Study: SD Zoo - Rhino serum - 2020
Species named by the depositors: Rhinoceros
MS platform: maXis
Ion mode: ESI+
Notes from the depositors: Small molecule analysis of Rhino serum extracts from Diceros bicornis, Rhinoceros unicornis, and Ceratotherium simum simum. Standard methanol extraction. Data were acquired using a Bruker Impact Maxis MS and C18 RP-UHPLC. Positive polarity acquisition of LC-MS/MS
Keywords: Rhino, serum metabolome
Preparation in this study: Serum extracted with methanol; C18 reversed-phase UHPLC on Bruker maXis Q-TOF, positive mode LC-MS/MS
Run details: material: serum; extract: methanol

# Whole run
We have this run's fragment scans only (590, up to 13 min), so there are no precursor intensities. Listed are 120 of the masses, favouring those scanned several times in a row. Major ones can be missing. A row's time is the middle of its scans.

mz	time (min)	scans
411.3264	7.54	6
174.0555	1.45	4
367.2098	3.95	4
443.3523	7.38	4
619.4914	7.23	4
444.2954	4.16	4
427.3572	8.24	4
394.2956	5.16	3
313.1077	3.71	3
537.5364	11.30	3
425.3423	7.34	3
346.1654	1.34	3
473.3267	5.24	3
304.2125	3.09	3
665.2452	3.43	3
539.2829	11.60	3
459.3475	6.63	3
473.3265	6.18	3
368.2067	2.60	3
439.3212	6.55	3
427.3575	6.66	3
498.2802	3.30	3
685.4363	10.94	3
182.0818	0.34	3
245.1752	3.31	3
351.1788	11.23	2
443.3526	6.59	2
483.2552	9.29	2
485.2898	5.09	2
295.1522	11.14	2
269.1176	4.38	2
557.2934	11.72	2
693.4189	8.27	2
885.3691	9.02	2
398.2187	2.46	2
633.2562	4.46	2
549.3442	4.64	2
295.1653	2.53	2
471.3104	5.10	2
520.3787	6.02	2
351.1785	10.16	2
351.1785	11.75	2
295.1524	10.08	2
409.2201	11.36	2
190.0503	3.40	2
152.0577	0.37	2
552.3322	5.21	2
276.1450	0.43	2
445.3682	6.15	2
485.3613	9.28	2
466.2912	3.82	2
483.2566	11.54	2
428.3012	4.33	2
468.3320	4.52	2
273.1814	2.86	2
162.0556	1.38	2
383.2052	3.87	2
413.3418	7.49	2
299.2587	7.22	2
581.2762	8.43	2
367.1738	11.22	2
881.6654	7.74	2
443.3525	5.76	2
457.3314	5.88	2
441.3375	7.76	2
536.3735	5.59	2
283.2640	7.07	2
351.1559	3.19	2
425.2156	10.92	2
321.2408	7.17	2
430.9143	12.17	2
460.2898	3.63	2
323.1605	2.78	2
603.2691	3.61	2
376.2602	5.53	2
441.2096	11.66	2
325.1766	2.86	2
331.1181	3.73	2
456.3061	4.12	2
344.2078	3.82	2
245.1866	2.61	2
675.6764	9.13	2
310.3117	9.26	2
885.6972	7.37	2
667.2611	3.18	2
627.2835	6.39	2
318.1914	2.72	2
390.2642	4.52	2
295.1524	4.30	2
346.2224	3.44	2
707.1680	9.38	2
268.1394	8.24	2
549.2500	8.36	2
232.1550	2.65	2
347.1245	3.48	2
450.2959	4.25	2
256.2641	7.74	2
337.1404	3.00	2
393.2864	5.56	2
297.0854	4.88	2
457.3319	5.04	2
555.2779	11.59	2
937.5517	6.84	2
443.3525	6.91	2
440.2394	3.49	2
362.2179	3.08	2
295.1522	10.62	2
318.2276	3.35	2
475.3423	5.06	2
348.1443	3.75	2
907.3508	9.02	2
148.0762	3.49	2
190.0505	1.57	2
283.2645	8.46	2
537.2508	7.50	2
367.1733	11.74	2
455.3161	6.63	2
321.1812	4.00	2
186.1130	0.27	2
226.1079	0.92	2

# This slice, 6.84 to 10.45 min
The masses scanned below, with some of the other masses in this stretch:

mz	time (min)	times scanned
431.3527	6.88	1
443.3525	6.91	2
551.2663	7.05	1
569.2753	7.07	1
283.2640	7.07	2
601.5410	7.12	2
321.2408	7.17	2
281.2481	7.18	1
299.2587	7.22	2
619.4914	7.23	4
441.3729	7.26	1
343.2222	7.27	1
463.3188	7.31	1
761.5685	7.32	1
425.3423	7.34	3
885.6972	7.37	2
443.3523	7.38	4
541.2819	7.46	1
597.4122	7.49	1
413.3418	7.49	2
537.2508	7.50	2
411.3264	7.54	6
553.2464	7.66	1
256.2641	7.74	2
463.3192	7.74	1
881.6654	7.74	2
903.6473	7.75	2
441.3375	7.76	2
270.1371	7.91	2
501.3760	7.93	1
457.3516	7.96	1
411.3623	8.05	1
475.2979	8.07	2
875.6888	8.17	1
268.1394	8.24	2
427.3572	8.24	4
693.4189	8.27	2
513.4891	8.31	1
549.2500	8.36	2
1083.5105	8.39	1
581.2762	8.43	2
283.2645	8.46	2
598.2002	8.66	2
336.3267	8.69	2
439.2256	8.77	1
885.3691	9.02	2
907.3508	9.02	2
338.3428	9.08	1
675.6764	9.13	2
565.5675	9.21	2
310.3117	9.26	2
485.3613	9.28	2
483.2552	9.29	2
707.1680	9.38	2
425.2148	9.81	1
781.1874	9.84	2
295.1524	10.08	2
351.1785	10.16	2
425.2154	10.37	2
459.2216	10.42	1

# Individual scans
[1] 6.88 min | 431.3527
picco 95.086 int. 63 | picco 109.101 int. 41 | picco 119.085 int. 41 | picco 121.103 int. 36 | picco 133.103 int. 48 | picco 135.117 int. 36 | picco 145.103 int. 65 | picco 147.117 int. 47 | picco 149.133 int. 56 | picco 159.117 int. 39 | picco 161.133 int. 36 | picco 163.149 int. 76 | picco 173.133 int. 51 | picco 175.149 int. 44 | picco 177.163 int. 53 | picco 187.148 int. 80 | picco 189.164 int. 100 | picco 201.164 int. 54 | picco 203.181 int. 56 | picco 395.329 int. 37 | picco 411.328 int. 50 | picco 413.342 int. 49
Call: Ion formula C28H47O3+; adduct and structure open. (p = 0.99).
Peak formulas, by exact mass:
  95.086 C7H11+
  109.101 C8H13+
  119.085 C9H11+
  133.103 C10H13+
  135.117 C10H15+
  145.103 C11H13+
  147.117 C11H15+
  149.133 C11H17+
  159.117 C12H15+
  161.133 C12H17+
  163.149 C12H19+
  173.133 C13H17+
  175.149 C13H19+
  177.163 C13H21+
  187.148 C14H19+
  189.164 C14H21+
  201.164 C15H21+
  203.181 C15H23+
  413.342 C28H45O2+ loss of H2O

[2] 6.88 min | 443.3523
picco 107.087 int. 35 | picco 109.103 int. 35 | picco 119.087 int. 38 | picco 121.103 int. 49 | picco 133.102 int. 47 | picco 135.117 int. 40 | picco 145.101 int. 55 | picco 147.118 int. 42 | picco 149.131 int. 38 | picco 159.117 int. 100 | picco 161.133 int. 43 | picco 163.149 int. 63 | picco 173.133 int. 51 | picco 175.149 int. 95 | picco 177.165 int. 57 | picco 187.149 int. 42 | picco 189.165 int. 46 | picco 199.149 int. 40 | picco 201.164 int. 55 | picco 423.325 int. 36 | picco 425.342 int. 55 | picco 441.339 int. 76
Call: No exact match. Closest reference: Betulonic acid, C=C(C)C1CCC2(C(=O)O)CCC3(C)C(CCC4C5(C)CCC(=O)C(C)(C)C5CCC43C)C12 ([M+H]+ 455.3520), shifted by -12.0000 (-C). (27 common, 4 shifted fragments) That gives C29H46O3 ([M+H]+). The link is tentative.
Peak formulas, by exact mass:
  107.087 C8H11+
  109.103 C8H13+
  119.087 C9H11+
  121.103 C9H13+
  133.102 C10H13+
  135.117 C10H15+
  145.101 C11H13+
  147.118 C11H15+
  159.117 C12H15+
  161.133 C12H17+
  163.149 C12H19+
  173.133 C13H17+
  175.149 C13H19+
  177.165 C13H21+
  187.149 C14H19+
  189.165 C14H21+
  199.149 C15H19+
  201.164 C15H21+
  425.342 C29H45O2+ loss of H2O

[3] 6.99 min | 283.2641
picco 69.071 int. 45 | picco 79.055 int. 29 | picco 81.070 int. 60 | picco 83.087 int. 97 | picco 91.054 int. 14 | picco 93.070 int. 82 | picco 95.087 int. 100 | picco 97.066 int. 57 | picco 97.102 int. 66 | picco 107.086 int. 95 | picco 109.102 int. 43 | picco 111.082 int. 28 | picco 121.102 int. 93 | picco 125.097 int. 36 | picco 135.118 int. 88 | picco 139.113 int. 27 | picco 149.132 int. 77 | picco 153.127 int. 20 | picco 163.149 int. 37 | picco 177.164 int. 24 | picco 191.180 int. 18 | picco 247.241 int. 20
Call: Likely formula C18H34O2 ([M+H]+, ion C18H35O2+). (p = 0.85).
Peak formulas, by exact mass:
  69.071 C5H9+
  79.055 C6H7+
  81.070 C6H9+
  83.087 C6H11+
  91.054 C7H7+
  93.070 C7H9+
  95.087 C7H11+ loss of C11H24O2
  97.066 C6H9O+ loss of C12H26O
  97.102 C7H13+ loss of C11H22O2
  107.086 C8H11+
  109.102 C8H13+ loss of C10H22O2
  111.082 C7H11O+ loss of C11H24O
  121.102 C9H13+
  125.097 C8H13O+ loss of C10H22O
  135.118 C10H15+
  139.113 C9H15O+ loss of C9H20O
  149.132 C11H17+

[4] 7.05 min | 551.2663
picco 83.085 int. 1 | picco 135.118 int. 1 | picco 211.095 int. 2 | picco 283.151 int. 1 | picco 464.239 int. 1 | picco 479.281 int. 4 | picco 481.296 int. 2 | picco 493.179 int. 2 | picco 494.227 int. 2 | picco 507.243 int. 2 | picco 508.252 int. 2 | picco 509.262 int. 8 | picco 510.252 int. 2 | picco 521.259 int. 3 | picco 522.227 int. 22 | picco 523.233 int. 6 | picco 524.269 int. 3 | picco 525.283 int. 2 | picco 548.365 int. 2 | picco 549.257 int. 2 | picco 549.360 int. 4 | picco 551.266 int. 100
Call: Ion formula probably C33H35N4O4+. (p = 0.80).
Candidates for C33H34N4O4 [M+H]+, with the chance of each:
  CCCC1=C(C)c2cc3nc(cc4[nH]c(cc5[nH]c6c(c1n2)C(=O)OC(=O)c6c5C)C(CC)C4C)C(C(C)=O)=C3C (0.14)
  other (0.86)
Peak formulas, by exact mass:
  135.118 C10H15+
  283.151 C22H19+
  464.239 C30H30N3O2+ loss of C3H5NO2
  479.281 C31H35N4O+ loss of C2O3
  507.243 C31H31N4O3+ loss of C2H4O
  521.259 C32H33N4O3+ loss of CH2O
  522.227 C31H30N4O4+•
  551.266 precursor

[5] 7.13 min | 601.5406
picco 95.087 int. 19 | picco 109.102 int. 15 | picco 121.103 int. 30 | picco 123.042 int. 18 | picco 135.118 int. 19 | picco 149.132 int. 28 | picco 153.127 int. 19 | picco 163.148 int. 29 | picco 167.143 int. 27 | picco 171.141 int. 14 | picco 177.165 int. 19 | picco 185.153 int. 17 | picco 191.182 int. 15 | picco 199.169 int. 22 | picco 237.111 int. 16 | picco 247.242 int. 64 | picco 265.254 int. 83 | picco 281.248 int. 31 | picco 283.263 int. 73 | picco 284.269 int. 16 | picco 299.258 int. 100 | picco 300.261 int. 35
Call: Ion formula probably C36H73O6+. (p = 0.65).
Peak formulas, by exact mass:
  95.087 C7H11+
  109.102 C8H13+
  135.118 C10H15+
  153.127 C10H17O+
  163.148 C12H19+
  177.165 C13H21+
  247.242 C18H31+
  265.254 C18H33O+
  281.248 C18H33O2+
  283.263 C18H35O2+
  299.258 C18H35O3+

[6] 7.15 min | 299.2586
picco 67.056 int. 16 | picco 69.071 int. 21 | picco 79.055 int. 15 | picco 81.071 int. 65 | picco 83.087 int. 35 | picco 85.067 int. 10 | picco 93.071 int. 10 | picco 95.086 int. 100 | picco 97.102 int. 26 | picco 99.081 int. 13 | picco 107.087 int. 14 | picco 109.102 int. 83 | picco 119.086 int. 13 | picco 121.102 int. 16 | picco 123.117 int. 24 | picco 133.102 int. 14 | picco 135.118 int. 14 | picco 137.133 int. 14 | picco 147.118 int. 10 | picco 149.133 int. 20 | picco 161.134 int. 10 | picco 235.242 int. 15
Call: Level 3: related to FA 18:1, with +O (+15.9949 Da). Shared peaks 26, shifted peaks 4. That gives C18H34O3 ([M+H]+). The formula is firmer than the structure.
Peak formulas, by exact mass:
  67.056 C5H7+
  69.071 C5H9+
  79.055 C6H7+
  81.071 C6H9+
  83.087 C6H11+
  93.071 C7H9+
  95.086 C7H11+
  97.102 C7H13+
  99.081 C6H11O+
  107.087 C8H11+
  109.102 C8H13+ loss of C10H22O3
  119.086 C9H11+
  121.102 C9H13+
  123.117 C9H15+ loss of C9H20O3
  133.102 C10H13+
  135.118 C10H15+
  137.133 C10H17+ loss of C8H18O3
  147.118 C11H15+
  149.133 C11H17+

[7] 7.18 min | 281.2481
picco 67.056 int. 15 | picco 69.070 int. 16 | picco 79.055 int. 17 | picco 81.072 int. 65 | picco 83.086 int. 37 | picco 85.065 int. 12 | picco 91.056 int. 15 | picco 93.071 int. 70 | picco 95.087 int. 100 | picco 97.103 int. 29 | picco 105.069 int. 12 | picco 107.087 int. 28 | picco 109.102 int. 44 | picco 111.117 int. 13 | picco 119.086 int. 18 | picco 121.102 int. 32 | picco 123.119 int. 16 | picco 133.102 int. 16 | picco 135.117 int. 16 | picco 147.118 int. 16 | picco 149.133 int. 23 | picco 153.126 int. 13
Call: Elutes with scan 6, and together they fit one molecule, C18H34O3, as [M+H]+ there and [M+H-H2O]+ here. So this ion is probably C18H33O2+.
Peak formulas, by exact mass:
  67.056 C5H7+
  69.070 C5H9+
  79.055 C6H7+
  83.086 C6H11+ loss of C12H22O2
  85.065 C5H9O+ loss of C13H24O
  91.056 C7H7+
  93.071 C7H9+ loss of C11H24O2
  95.087 C7H11+ loss of C11H22O2
  97.103 C7H13+ loss of C11H20O2
  105.069 C8H9+
  107.087 C8H11+ loss of C10H22O2
  109.102 C8H13+ loss of C10H20O2
  111.117 C8H15+ loss of C10H18O2
  119.086 C9H11+
  121.102 C9H13+ loss of C9H20O2
  123.119 C9H15+ loss of C9H18O2
  133.102 C10H13+
  135.117 C10H15+ loss of C8H18O2
  147.118 C11H15+
  149.133 C11H17+ loss of C7H16O2

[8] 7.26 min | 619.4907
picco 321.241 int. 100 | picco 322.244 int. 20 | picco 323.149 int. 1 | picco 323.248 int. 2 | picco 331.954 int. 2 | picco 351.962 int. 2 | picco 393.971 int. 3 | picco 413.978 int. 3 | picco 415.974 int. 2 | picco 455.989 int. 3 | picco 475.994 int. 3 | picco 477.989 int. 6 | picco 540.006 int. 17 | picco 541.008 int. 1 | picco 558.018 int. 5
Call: Elutes with scan 6, and the two masses fit one molecule, C18H34O3, as [M+H]+ there and [2M+Na]+ here. That would make the ion C36H68NaO6+.
Peak formulas, by exact mass:
  321.241 C18H34NaO3+

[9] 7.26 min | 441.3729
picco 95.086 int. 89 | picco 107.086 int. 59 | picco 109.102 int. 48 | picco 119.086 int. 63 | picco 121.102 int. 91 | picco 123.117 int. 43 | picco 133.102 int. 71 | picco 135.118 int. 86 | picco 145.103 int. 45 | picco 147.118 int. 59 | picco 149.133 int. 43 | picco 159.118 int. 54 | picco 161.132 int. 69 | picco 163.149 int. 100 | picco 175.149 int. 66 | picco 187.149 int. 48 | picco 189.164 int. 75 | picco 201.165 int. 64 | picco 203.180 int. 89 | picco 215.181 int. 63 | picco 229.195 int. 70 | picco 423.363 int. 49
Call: Ion formula C30H49O2+; adduct and structure open. (p = 1.00). Class: Prenol lipids.
Peak formulas, by exact mass:
  95.086 C7H11+
  107.086 C8H11+
  109.102 C8H13+
  119.086 C9H11+
  121.102 C9H13+
  123.117 C9H15+
  133.102 C10H13+
  135.118 C10H15+
  145.103 C11H13+
  147.118 C11H15+
  149.133 C11H17+
  159.118 C12H15+
  161.132 C12H17+
  163.149 C12H19+
  175.149 C13H19+
  187.149 C14H19+
  189.164 C14H21+
  201.165 C15H21+
  203.180 C15H23+
  215.181 C16H23+
  229.195 C17H25+
  423.363 C30H47O+ loss of H2O

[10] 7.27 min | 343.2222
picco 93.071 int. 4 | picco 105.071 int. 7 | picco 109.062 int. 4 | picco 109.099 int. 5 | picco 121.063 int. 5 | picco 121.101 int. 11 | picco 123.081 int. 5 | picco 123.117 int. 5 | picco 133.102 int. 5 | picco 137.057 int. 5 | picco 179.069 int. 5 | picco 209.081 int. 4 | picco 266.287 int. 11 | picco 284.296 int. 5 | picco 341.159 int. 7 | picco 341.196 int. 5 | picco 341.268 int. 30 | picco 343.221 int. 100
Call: Appears at about the same time as scan 6, and the two masses fit one molecule, C18H34O3, as [M+H]+ there and [M+2Na-H]+ here. From this scan alone: Low-mass fragments fit 133.102 C10H13+, 121.101 C9H13+, 105.071 C8H9+, 93.071 C7H9+.

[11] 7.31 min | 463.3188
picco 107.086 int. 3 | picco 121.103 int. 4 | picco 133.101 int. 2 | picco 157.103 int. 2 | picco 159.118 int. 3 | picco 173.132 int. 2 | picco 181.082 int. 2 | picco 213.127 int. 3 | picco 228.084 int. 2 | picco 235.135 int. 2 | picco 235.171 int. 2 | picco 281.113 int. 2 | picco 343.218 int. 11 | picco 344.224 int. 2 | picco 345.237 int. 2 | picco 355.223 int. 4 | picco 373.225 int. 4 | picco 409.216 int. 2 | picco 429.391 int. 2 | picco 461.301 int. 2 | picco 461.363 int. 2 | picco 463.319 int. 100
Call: Low-mass fragments fit 159.118 C12H15+, 157.103 C12H13+, 133.101 C10H13+, 107.086 C8H11+.

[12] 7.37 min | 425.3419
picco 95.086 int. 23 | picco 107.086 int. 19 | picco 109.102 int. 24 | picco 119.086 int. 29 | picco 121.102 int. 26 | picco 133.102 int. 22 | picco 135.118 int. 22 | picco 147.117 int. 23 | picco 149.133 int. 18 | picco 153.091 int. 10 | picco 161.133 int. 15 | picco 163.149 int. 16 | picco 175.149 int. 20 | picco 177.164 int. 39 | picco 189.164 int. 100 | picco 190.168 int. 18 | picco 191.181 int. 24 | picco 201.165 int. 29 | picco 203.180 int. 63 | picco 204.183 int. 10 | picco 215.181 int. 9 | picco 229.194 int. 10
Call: Ion formula C29H45O2+; adduct and structure open. (p = 1.00).
Peak formulas, by exact mass:
  95.086 C7H11+
  107.086 C8H11+
  109.102 C8H13+
  119.086 C9H11+
  121.102 C9H13+
  133.102 C10H13+
  135.118 C10H15+
  147.117 C11H15+
  149.133 C11H17+
  153.091 C9H13O2+
  161.133 C12H17+
  163.149 C12H19+
  175.149 C13H19+
  177.164 C13H21+
  189.164 C14H21+
  191.181 C14H23+
  201.165 C15H21+
  203.180 C15H23+
  215.181 C16H23+

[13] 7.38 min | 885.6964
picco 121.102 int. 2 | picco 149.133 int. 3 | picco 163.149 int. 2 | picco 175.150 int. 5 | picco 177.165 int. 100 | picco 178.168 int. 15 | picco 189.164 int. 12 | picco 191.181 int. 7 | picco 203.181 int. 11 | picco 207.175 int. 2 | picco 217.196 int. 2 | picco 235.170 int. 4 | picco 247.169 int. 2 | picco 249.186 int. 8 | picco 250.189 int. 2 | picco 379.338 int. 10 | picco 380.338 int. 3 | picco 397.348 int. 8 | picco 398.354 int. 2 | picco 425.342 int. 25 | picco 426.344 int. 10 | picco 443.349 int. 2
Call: Ion formula C58H93O6+; adduct and structure open. (p = 0.93).
Peak formulas, by exact mass:
  175.150 C13H19+
  177.165 C13H21+
  189.164 C14H21+
  191.181 C14H23+
  203.181 C15H23+
  249.186 C16H25O2+
  379.338 C28H43+
  397.348 C28H45O+
  425.342 C29H45O2+

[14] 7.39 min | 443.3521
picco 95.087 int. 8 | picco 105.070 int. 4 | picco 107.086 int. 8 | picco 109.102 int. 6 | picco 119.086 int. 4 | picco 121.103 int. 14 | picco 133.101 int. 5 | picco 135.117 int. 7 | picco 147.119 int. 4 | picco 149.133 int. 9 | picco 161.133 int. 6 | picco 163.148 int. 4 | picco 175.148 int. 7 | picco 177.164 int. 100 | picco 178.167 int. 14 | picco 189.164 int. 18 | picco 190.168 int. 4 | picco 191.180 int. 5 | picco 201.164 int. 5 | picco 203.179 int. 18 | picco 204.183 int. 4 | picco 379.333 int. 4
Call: Likely formula C29H46O3 ([M+H]+, ion C29H47O3+). (p = 0.86).
Peak formulas, by exact mass:
  95.087 C7H11+
  107.086 C8H11+
  109.102 C8H13+
  121.103 C9H13+
  133.101 C10H13+
  135.117 C10H15+
  147.119 C11H15+
  149.133 C11H17+
  161.133 C12H17+
  163.148 C12H19+
  175.148 C13H19+
  177.164 C13H21+
  189.164 C14H21+
  191.180 C14H23+
  201.164 C15H21+

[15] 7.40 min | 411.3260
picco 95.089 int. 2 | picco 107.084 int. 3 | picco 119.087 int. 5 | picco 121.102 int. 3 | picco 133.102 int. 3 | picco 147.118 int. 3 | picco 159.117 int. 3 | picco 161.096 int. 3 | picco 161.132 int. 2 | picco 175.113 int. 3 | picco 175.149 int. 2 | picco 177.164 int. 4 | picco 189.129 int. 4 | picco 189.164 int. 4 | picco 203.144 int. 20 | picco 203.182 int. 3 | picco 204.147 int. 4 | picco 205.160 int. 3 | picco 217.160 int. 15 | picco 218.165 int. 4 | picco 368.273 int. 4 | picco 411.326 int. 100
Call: Ion formula probably C28H43O2+. (p = 0.57).
Peak formulas, by exact mass:
  119.087 C9H11+
  121.102 C9H13+
  133.102 C10H13+
  147.118 C11H15+
  159.117 C12H15+
  161.096 C11H13O+
  175.113 C12H15O+
  175.149 C13H19+
  177.164 C13H21+
  189.129 C13H17O+
  189.164 C14H21+
  203.144 C14H19O+
  203.182 C15H23+
  205.160 C14H21O+
  217.160 C15H21O+ loss of C13H22O
  368.273 C25H36O2+•
  411.326 precursor

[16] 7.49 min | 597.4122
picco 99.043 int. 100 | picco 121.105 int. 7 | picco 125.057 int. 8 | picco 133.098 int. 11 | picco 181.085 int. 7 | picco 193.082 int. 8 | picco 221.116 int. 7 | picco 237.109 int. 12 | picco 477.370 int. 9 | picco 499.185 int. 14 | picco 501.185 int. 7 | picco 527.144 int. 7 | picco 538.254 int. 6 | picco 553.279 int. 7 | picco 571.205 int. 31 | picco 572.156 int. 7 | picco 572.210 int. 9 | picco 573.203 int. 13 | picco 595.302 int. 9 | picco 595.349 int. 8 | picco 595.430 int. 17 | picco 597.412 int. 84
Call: Low-mass fragments fit 133.098 C5H13N2O2+.

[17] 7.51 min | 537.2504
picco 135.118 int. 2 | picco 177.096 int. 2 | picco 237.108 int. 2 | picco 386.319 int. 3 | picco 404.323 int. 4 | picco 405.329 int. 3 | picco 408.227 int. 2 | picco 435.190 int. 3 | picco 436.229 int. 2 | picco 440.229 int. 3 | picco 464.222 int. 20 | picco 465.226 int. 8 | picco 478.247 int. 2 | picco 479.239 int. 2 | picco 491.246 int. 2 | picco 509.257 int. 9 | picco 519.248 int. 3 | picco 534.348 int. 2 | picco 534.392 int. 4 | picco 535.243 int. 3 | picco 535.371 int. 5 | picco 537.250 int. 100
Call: Ion formula probably C32H33N4O4+. This scan alone may not settle the call.

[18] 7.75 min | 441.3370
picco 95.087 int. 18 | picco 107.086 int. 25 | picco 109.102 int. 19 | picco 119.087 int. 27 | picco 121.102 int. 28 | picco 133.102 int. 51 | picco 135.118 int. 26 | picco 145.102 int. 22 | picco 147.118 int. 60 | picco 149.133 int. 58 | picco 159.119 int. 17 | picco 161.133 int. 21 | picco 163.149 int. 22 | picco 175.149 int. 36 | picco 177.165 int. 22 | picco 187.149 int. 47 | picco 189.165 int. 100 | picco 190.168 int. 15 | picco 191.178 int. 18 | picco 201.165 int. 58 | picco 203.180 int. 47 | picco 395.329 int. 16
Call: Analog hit: arjunic acid | CC1(C)CCC2(C(=O)O)CCC3(C)C(=CCC4C5(C)CC(O)C(O)C(C)(C)C5CCC43C)C2C1O | [M+H-H2O]+ | delta -30.0106 | -CH2O. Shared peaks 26, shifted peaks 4. Ion formula C29H45O3+. The scaffold is a hypothesis.
Peak formulas, by exact mass:
  95.087 C7H11+
  107.086 C8H11+
  109.102 C8H13+
  119.087 C9H11+
  121.102 C9H13+
  133.102 C10H13+
  135.118 C10H15+
  145.102 C11H13+
  147.118 C11H15+
  149.133 C11H17+
  159.119 C12H15+
  161.133 C12H17+
  163.149 C12H19+
  175.149 C13H19+
  177.165 C13H21+
  187.149 C14H19+
  189.165 C14H21+
  201.165 C15H21+
  203.180 C15H23+

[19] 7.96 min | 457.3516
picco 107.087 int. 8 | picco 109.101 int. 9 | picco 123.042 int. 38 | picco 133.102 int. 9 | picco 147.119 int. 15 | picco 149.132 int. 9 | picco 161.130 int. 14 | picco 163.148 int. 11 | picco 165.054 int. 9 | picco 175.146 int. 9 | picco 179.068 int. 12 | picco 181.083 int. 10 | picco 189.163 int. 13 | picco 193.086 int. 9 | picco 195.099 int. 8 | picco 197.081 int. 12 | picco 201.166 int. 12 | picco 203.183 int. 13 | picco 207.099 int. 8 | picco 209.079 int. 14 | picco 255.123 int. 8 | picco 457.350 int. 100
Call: Low-mass fragments fit 147.119 C11H15+, 133.102 C10H13+, 109.101 C8H13+, 107.087 C8H11+.

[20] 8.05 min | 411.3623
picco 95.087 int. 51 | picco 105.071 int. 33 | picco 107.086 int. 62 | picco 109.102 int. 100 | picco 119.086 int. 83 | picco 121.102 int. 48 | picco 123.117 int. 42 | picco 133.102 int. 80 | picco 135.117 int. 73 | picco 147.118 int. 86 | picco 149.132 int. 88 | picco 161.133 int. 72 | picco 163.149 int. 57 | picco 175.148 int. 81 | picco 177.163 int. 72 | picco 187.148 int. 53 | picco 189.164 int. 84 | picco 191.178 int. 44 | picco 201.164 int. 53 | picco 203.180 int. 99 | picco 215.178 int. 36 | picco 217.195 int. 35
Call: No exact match. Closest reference: Soyaspongenol C, CC1(C)C=CC2(C)CCC3(C)C(=CCC4C5(C)CCC(O)C(C)(CO)C5CCC43C)C2C1 ([M+H]+ 441.3727), shifted by -30.0106 (-CH2O). 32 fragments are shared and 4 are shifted. That gives C29H46O ([M+H]+). The scaffold is a hypothesis.
Peak formulas, by exact mass:
  95.087 C7H11+
  105.071 C8H9+
  107.086 C8H11+
  109.102 C8H13+
  119.086 C9H11+
  121.102 C9H13+
  123.117 C9H15+
  133.102 C10H13+
  135.117 C10H15+
  147.118 C11H15+
  149.132 C11H17+
  161.133 C12H17+
  163.149 C12H19+
  175.148 C13H19+
  187.148 C14H19+
  189.164 C14H21+
  201.164 C15H21+
  203.180 C15H23+
  217.195 C16H25+ loss of C13H22O

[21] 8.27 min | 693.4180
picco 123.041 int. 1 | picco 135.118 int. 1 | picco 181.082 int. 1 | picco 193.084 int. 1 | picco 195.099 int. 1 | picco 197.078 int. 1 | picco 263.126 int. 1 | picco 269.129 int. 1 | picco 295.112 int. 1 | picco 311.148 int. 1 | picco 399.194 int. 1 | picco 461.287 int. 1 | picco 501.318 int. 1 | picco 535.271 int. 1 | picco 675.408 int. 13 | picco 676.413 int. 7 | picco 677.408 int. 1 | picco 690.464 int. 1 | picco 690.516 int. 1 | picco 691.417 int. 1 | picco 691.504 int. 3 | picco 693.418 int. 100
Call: Tentative formulas, best first: C33H61N2O13+, score 0.26. Neutral losses: H2O to 675.408. Low-mass fragments fit 135.118 C10H15+.

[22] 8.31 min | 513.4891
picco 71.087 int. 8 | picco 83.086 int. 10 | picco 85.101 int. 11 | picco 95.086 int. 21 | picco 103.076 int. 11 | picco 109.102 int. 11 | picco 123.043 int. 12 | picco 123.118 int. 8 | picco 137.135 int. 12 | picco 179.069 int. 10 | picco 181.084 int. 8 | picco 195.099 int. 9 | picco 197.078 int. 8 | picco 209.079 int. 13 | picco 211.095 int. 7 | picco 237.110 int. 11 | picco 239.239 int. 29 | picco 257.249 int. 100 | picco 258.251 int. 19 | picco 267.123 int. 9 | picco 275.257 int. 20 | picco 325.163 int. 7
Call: Ion formula C32H65O4+; adduct and structure open. (p = 1.00).
Peak formulas, by exact mass:
  71.087 C5H11+
  83.086 C6H11+
  85.101 C6H13+
  95.086 C7H11+
  103.076 C5H11O2+
  109.102 C8H13+
  123.118 C9H15+
  239.239 C16H31O+
  257.249 C16H33O2+

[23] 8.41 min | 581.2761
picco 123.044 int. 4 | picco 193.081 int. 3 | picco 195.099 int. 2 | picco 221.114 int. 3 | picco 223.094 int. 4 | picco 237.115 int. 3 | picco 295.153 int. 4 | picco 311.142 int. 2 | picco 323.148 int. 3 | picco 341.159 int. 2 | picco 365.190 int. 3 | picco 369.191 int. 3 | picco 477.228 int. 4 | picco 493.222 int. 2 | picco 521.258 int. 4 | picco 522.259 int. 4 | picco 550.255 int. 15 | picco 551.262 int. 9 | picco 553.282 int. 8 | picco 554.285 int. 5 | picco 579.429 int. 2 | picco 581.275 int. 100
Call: Neutral losses: CO to 553.282, C2H4O2 to 521.258.

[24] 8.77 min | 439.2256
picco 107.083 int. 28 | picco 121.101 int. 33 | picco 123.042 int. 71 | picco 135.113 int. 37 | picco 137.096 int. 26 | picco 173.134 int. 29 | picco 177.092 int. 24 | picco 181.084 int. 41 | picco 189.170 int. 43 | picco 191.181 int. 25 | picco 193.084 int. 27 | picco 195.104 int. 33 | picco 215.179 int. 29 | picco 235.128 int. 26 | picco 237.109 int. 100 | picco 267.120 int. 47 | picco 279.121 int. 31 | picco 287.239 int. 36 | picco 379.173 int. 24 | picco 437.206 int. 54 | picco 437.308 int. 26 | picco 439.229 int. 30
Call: Low-mass fragments fit 173.134 C13H17+, 135.113 C5H15N2O2+.

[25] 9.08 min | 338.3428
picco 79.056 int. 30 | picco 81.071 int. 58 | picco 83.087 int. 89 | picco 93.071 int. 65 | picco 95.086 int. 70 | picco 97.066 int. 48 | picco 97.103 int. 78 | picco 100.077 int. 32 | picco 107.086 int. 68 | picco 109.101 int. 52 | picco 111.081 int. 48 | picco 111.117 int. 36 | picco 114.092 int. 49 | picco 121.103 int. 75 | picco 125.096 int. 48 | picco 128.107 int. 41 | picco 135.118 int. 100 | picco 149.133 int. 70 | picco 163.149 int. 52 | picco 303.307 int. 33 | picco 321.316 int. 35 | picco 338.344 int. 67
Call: Ion formula C22H44NO+; adduct and structure open. (p = 1.00).
Peak formulas, by exact mass:
  81.071 C6H9+
  83.087 C6H11+
  93.071 C7H9+
  95.086 C7H11+
  97.066 C6H9O+
  97.103 C7H13+
  100.077 C5H10NO+
  107.086 C8H11+
  109.101 C8H13+
  111.081 C7H11O+
  111.117 C8H15+
  114.092 C6H12NO+
  121.103 C9H13+
  125.096 C8H13O+
  128.107 C7H14NO+
  135.118 C10H15+
  149.133 C11H17+
  163.149 C12H19+
  303.307 C22H39+ loss of H2O + NH3
  321.316 C22H41O+ loss of NH3
  338.344 precursor

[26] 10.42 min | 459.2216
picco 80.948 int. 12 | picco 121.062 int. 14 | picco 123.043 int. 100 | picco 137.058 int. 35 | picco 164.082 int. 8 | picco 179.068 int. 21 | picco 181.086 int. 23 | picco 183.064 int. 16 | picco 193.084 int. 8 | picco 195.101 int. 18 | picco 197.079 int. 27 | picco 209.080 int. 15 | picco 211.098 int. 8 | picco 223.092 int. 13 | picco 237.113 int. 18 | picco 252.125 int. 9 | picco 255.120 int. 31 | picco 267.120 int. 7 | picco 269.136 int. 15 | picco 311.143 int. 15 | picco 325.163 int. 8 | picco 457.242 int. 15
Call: Reads as magnesium adduct ion (MgC16H38N3O8Cl+). (p = 0.57)

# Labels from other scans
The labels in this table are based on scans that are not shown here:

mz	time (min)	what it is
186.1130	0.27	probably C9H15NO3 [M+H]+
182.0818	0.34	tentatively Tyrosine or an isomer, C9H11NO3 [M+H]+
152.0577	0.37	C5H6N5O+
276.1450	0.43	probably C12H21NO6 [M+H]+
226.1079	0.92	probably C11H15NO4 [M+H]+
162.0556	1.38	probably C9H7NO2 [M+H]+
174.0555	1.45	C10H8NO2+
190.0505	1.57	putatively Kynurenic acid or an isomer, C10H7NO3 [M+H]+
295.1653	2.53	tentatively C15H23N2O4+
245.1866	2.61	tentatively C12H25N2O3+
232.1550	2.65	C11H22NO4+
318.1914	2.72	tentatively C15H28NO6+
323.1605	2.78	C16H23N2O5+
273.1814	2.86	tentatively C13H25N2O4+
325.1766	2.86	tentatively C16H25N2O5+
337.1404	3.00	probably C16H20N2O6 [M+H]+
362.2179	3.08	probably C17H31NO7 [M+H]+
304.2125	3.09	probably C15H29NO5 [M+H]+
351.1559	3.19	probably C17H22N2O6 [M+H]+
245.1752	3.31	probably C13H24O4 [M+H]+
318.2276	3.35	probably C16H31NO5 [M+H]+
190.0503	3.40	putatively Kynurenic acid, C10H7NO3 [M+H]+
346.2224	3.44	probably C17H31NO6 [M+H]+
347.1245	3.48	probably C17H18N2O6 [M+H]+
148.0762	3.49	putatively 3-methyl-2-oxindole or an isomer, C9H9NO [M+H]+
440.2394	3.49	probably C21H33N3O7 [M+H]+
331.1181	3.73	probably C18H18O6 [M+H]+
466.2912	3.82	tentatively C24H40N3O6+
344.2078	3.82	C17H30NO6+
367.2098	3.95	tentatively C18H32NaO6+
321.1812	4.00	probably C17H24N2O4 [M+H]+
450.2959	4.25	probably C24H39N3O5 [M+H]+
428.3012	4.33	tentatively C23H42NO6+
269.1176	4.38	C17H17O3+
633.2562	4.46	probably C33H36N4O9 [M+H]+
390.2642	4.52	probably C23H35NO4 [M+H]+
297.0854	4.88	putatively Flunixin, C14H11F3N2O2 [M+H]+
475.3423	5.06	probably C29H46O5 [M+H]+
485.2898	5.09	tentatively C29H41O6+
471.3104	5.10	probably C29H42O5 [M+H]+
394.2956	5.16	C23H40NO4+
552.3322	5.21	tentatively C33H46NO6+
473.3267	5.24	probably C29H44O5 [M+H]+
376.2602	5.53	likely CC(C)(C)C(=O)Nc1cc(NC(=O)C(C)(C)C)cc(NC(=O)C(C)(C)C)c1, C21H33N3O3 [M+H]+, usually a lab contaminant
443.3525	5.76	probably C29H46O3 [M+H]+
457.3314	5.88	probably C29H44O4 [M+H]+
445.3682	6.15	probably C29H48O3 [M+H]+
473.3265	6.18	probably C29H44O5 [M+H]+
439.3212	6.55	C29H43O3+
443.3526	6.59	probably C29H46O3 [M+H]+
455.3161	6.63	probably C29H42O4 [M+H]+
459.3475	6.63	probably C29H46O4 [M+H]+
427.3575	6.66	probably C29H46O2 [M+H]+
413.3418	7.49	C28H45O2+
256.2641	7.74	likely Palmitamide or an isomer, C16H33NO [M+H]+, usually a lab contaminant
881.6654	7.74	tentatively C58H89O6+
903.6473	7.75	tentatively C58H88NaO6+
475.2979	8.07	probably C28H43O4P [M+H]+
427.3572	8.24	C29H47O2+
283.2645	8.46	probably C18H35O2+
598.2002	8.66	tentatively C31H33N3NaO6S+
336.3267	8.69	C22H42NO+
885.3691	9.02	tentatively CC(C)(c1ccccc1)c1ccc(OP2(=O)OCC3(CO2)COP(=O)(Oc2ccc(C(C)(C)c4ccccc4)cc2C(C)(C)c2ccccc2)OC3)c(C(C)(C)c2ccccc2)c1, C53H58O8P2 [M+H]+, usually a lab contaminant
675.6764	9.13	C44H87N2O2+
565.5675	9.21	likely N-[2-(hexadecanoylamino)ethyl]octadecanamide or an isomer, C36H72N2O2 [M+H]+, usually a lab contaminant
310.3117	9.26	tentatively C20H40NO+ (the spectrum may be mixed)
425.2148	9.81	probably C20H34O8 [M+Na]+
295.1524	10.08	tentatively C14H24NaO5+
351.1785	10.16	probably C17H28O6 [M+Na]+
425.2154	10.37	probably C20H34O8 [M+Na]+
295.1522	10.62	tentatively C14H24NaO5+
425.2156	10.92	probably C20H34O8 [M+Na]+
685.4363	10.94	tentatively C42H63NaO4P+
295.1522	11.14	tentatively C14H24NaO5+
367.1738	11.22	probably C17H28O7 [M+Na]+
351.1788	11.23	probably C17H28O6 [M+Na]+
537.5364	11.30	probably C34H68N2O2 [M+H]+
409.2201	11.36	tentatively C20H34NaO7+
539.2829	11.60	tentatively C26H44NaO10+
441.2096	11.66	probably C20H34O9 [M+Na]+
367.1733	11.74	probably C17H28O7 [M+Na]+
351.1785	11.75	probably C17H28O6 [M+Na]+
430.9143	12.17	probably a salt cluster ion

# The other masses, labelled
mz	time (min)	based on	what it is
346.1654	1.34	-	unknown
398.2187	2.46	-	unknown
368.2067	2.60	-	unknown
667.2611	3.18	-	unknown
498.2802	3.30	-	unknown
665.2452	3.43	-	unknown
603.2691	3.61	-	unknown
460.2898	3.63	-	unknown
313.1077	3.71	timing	probably [M+H-H2O]+ of the molecule that gives 331.1181 (C18H18O6)
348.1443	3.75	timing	probably [M+NH4]+ of the molecule that gives 331.1181 (C18H18O6)
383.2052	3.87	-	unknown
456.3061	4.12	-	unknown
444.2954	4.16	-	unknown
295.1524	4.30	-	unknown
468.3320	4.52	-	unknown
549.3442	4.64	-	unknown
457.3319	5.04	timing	probably [M+H-H2O]+ of the molecule that gives 475.3423 (C29H46O5)
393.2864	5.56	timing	probably [M+NH4]+ of the molecule that gives 376.2602 (C21H33N3O3), usually a lab contaminant
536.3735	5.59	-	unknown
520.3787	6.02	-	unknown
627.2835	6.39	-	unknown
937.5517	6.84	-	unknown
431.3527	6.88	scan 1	C28H47O3+
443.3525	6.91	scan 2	probably C29H46O3 [M+H]+
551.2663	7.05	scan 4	tentatively C33H35N4O4+
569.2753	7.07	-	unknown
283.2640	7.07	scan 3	probably C18H34O2 [M+H]+
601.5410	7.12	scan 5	tentatively C36H73O6+
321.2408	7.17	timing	probably [M+Na]+ of the molecule that gives 299.2587 (C18H34O3)
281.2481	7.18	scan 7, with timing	probably [M+H-H2O]+ of the molecule that gives 299.2587 (C18H34O3)
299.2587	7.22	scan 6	probably C18H34O3 [M+H]+
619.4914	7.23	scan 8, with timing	probably [2M+Na]+ of the molecule that gives 299.2587 (C18H34O3)
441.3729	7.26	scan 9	C30H49O2+
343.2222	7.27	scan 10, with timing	probably [M+2Na-H]+ of the molecule that gives 299.2587 (C18H34O3)
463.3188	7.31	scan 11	unknown
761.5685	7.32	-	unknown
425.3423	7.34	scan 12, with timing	probably [M+H-H2O]+ of the molecule that gives 443.3523 (C29H46O3)
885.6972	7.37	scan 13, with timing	probably [2M+H]+ of the molecule that gives 443.3523 (C29H46O3)
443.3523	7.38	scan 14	probably C29H46O3 [M+H]+
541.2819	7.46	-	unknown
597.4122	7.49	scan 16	unknown
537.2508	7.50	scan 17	tentatively C32H33N4O4+
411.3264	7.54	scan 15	tentatively C28H43O2+
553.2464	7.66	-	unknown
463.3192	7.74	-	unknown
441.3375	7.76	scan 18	C29H45O3+
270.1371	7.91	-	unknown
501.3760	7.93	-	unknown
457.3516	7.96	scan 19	unknown
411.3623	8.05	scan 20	probably C29H46O [M+H]+
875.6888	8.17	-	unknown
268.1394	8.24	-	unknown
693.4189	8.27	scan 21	unknown
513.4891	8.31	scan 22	C32H65O4+
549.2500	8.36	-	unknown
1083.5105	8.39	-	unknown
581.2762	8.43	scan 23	unknown
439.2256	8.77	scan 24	unknown
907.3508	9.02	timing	probably [M+Na]+ of the molecule that gives 885.3691 (C53H58O8P2), usually a lab contaminant
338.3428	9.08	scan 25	C22H44NO+
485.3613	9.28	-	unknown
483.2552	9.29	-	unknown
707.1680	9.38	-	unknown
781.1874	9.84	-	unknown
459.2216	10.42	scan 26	probably a magnesium adduct ion
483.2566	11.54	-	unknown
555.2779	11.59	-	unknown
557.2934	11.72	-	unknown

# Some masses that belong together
- At 3.73 min, 3 masses probably come from one molecule, C18H18O6: 331.1181 [M+H]+, 348.1443 [M+NH4]+ and 313.1077 [M+H-H2O]+.
- At 5.06 min, 2 masses probably come from one molecule, C29H46O5: 475.3423 [M+H]+ and 457.3319 [M+H-H2O]+.
- At 5.53 min, 2 masses probably come from one molecule, likely CC(C)(C)C(=O)Nc1cc(NC(=O)C(C)(C)C)cc(NC(=O)C(C)(C)C)c1 (C21H33N3O3), usually a lab contaminant: 376.2602 [M+H]+ and 393.2864 [M+NH4]+.
- At 7.22 min, 5 masses probably come from one molecule, C18H34O3: 299.2587 [M+H]+, 321.2408 [M+Na]+, 281.2481 [M+H-H2O]+, 343.2222 [M+2Na-H]+ and 619.4914 [2M+Na]+.
- At 7.38 min, 3 masses probably come from one molecule, C29H46O3: 443.3523 [M+H]+, 425.3423 [M+H-H2O]+ and 885.6972 [2M+H]+.
- At 9.02 min, 2 masses probably come from one molecule, tentatively CC(C)(c1ccccc1)c1ccc(OP2(=O)OCC3(CO2)COP(=O)(Oc2ccc(C(C)(C)c4ccccc4)cc2C(C)(C)c2ccccc2)OC3)c(C(C)(C)c2ccccc2)c1 (C53H58O8P2), usually a lab contaminant: 885.3691 [M+H]+ and 907.3508 [M+Na]+.